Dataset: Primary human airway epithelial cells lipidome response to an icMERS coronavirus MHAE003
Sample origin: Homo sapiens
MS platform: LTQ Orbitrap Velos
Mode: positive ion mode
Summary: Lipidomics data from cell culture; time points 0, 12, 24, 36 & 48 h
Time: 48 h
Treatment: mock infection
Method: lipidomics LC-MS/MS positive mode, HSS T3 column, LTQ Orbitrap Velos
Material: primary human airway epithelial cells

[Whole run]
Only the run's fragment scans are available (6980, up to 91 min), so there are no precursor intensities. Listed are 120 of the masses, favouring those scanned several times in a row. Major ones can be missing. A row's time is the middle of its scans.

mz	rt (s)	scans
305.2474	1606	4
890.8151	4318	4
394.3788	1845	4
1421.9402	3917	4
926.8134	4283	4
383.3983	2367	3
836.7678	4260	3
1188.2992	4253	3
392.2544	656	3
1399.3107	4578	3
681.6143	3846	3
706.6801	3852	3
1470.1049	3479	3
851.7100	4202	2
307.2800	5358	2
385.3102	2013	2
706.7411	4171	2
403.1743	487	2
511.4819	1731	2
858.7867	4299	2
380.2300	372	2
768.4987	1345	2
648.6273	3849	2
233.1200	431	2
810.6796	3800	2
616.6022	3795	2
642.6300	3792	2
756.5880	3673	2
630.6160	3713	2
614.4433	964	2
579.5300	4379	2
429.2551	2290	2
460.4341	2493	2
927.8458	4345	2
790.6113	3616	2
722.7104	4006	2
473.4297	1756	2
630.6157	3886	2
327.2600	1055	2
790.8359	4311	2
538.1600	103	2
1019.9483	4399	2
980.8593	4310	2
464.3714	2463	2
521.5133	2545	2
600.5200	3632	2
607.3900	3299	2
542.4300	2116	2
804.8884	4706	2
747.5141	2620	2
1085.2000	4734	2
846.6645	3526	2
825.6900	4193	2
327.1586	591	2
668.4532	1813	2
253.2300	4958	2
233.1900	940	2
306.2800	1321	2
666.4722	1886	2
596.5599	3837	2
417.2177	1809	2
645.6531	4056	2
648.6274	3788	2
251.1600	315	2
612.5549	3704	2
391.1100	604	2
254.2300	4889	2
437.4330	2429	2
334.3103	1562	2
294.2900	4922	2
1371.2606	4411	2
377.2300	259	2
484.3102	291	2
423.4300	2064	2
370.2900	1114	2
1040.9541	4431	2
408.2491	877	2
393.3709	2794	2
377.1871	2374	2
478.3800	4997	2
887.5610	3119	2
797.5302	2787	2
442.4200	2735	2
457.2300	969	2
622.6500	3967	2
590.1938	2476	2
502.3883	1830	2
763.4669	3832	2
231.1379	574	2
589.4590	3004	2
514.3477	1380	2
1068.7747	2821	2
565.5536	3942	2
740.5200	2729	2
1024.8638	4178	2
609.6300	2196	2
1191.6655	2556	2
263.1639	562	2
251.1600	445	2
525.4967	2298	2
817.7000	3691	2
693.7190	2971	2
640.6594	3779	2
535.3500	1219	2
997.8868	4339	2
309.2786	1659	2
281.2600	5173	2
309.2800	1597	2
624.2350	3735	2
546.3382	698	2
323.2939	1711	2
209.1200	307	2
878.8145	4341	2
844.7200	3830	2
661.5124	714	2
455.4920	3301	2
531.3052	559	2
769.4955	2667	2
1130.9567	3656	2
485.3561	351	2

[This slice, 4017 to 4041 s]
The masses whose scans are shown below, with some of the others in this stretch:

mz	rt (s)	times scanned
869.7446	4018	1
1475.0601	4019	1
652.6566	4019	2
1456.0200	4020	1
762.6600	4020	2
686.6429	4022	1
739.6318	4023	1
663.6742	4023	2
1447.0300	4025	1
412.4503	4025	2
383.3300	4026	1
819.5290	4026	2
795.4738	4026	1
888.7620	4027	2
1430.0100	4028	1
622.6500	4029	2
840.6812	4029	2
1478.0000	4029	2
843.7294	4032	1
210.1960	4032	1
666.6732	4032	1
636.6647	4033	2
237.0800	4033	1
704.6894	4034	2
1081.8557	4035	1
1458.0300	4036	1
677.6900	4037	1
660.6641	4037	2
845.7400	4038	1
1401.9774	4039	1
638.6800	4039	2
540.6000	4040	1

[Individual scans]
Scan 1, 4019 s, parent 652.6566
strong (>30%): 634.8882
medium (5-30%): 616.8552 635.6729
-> Tentative composition C42H86NO3+. Another ion of the same compound would help confirm this. Much of the strong signal is not assigned to this ion.

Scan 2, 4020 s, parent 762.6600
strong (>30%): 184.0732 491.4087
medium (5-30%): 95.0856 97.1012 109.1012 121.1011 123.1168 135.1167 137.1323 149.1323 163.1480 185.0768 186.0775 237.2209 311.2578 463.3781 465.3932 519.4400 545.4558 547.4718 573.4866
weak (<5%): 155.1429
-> triacylglycerol; TG 44:3; C47H84O6; [M+NH4]+.
Peak formulas, by exact mass:
573.4866: C37H65O4+
547.4718: C35H63O4+
545.4558: C35H61O4+
519.4400: C33H59O4+
491.4087: C31H55O4+
465.3932: C29H53O4+
463.3781: C29H51O4+
311.2578: C19H35O3+
237.2209: C16H29O+
163.1480: C12H19+
155.1429: C10H19O+
149.1323: C11H17+
137.1323: C10H17+
135.1167: C10H15+
123.1168: C9H15+
121.1011: C9H13+
109.1012: C8H13+
97.1012: C7H13+
95.0856: C7H11+

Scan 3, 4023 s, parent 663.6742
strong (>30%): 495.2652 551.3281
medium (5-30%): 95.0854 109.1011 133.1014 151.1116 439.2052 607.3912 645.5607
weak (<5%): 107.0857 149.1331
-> Low-mass fragments fit 133.1014 C10H13+, 109.1011 C8H13+, 95.0854 C7H11+.

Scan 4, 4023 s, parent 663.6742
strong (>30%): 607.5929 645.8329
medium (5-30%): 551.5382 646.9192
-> Tentative composition C43H87N2O2+. Another ion of the same compound would help confirm this. Much of the strong signal is not assigned to this ion.

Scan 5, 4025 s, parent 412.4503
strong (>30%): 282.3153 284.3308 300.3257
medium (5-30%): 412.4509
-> Ion C27H58NO+, likely [M]+ of C27H58NO; structure open. Confidence 0.92. Likely class: Organonitrogen compounds.
Peak formulas, by exact mass:
412.4509: C27H58NO+ (precursor)
300.3257: C19H42NO+
284.3308: C19H42N+
282.3153: C19H40N+

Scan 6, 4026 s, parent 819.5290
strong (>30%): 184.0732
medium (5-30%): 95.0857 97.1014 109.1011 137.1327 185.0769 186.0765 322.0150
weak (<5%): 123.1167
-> Low-mass fragments fit 137.1327 C10H17+, 109.1011 C8H13+, 97.1014 C7H13+, 95.0857 C7H11+.

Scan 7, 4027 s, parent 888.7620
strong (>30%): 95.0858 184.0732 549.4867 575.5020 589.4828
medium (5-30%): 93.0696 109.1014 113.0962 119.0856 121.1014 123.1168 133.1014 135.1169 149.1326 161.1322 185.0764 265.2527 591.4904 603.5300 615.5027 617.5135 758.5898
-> Low-mass fragments fit 161.1322 C12H17+, 149.1326 C11H17+, 135.1169 C10H15+, 133.1014 C10H13+, 123.1168 C9H15+, 121.1014 C9H13+, 119.0856 C9H11+, 109.1014 C8H13+, 95.0858 C7H11+, 93.0696 C7H9+.

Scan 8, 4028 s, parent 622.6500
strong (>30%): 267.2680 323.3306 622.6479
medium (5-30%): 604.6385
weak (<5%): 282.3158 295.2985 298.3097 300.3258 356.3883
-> Tentative composition C41H84NO2+. Confidence 0.86.
Peak formulas, by exact mass:
622.6479: C41H84NO2+ (precursor)
604.6385: C41H82NO+
356.3883: C23H50NO+
323.3306: C22H43O+
300.3258: C19H42NO+
298.3097: C19H40NO+
295.2985: C20H39O+
282.3158: C19H40N+
267.2680: C18H35O+

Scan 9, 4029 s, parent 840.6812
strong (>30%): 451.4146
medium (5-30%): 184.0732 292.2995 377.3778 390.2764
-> Tentatively the lipid PE O-44:3 (C49H94NO7P, [M+H]+). Confidence 0.56.
Peak formulas, by exact mass:
451.4146: C29H55O3+
377.3778: C26H49O+
292.2995: C20H38N+
184.0732: C5H15NO4P+

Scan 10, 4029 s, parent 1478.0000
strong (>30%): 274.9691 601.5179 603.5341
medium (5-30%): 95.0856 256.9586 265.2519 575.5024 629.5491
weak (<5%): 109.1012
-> Tentatively the lipid CL 72:5 (C81H148O17P2, [M+Na]+). Confidence 0.58.
Peak formulas, by exact mass:
274.9691: C3H10NaO9P2+
256.9586: C3H8NaO8P2+
109.1012: C8H13+
95.0856: C7H11+

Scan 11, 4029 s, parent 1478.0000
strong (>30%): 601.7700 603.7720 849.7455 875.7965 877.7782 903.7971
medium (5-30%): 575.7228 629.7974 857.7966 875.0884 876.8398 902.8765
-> Tentative composition C81H148NaO17P2+. This scan alone may not settle the call. Much of the strong signal is not assigned to this ion.

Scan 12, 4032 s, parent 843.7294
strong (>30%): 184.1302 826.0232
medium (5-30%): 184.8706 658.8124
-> Tentative composition C49H100N2O6P+. Much of the strong signal is not assigned to this ion.

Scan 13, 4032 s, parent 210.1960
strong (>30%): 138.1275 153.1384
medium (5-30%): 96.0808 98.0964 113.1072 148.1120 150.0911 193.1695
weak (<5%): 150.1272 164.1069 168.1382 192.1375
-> Ion C12H24N3+, likely [M+H]+ of C12H23N3; structure open. Confidence 0.85.
Peak formulas, by exact mass:
193.1695: C12H21N2+
153.1384: C9H17N2+
150.1272: C10H16N+
138.1275: C9H16N+
113.1072: C6H13N2+
98.0964: C6H12N+
96.0808: C6H10N+

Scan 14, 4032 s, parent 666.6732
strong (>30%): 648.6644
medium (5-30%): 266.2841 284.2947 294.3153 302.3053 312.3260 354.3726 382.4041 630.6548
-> Tentatively the lipid Cer 43:0;O2 (C43H87NO3, [M+H]+). Confidence 0.53.
Peak formulas, by exact mass:
648.6644: C43H86NO2+
630.6548: C43H84NO+
382.4041: C25H52NO+
354.3726: C23H48NO+
312.3260: C20H42NO+
302.3053: C18H40NO2+
294.3153: C20H40N+
284.2947: C18H38NO+
266.2841: C18H36N+

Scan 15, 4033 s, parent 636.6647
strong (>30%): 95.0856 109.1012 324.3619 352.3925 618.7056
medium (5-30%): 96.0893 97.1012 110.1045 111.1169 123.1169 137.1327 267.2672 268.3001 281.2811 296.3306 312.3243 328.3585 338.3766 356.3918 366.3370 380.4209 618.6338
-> Ion C42H86NO2+, likely [M+H]+ of C42H85NO2; structure open. Confidence 0.84.
Peak formulas, by exact mass:
352.3925: C24H50N+
338.3766: C23H48N+
328.3585: C21H46NO+
324.3619: C22H46N+
312.3243: C20H42NO+
296.3306: C20H42N+
268.3001: C18H38N+
267.2672: C18H35O+
137.1327: C10H17+
123.1169: C9H15+
111.1169: C8H15+
109.1012: C8H13+
97.1012: C7H13+
95.0856: C7H11+

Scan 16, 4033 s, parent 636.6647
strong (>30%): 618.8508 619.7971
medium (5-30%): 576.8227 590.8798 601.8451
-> Reads as inorganic or metal-containing ion. Confidence 0.80.

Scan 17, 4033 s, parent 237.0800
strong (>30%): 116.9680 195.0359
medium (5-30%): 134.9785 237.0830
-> Reads as inorganic or metal-containing ion. Confidence 0.93.

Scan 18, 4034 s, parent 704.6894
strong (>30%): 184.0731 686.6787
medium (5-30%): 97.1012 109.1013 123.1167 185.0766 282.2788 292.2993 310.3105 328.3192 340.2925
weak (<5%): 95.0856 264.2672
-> Neutral losses: H2O to 686.6787. Low-mass fragments fit 123.1167 C9H15+, 109.1013 C8H13+, 97.1012 C7H13+.

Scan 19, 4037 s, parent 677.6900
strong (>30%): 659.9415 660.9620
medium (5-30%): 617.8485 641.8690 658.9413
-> Ion formula C44H89N2O2+; adduct and structure open. Another ion of the same compound would help confirm this. Much of the strong signal is not assigned to this ion.

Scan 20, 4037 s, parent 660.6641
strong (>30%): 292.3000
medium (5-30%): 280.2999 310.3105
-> Ion formula C44H86NO2+; adduct and structure open. Confidence 1.00. Likely class: Sphingolipids.
Peak formulas, by exact mass:
310.3105: C20H40NO+
292.3000: C20H38N+
280.2999: C19H38N+

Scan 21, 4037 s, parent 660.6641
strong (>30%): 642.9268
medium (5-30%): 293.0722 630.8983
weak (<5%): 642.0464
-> Ion formula C44H86NO2+; adduct and structure open. This scan alone may not settle the call. Much of the strong signal is not assigned to this ion.

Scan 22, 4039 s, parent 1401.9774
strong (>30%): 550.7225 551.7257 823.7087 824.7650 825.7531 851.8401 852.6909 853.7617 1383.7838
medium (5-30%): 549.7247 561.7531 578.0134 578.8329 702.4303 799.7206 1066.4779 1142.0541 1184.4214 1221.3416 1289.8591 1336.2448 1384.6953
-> Tentative composition C77H143O17P2+. Another ion of the same compound would help confirm this. Much of the strong signal is not assigned to this ion.

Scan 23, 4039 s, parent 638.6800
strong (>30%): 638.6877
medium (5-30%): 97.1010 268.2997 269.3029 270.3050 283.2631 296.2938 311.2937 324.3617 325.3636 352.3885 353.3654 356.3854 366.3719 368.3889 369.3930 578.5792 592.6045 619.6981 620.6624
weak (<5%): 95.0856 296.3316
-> Low-mass fragments fit 97.1010 C7H13+, 95.0856 C7H11+.

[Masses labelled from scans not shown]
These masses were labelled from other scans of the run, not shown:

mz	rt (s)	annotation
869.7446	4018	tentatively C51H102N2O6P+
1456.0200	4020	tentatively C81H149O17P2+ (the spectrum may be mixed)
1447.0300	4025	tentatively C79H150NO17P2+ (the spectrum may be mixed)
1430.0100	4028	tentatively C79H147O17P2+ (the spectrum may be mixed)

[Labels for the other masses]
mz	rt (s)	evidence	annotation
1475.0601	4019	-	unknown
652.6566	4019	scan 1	tentatively C42H86NO3+ (the spectrum may be mixed)
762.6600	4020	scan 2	TG 44:3, C47H84O6 [M+NH4]+
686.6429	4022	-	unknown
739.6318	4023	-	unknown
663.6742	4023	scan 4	tentatively C43H87N2O2+ (the spectrum may be mixed)
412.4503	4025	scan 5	probably C27H58NO [M]+
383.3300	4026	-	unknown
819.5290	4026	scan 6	unknown
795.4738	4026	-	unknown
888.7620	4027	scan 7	unknown
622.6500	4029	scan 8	tentatively C41H84NO2+
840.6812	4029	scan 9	tentatively PE O-44:3, C49H94NO7P [M+H]+
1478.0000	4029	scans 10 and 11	tentatively CL 72:5, C81H148O17P2 [M+Na]+
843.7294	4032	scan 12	tentatively C49H100N2O6P+ (the spectrum may be mixed)
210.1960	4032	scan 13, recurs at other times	probably C12H23N3 [M+H]+ (perhaps background, or a peak's tail)
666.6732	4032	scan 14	tentatively Cer 43:0;O2, C43H87NO3 [M+H]+
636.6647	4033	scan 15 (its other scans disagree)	probably C42H85NO2 [M+H]+
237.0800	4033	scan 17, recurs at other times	probably an inorganic or metal-containing ion (perhaps background, or a peak's tail)
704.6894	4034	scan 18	unknown
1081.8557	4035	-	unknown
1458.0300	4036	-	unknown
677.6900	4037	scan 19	probably C44H89N2O2+ (the spectrum may be mixed)
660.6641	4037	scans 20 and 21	C44H86NO2+
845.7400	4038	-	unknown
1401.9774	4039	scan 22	tentatively C77H143O17P2+ (the spectrum may be mixed)
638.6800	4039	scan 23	unknown
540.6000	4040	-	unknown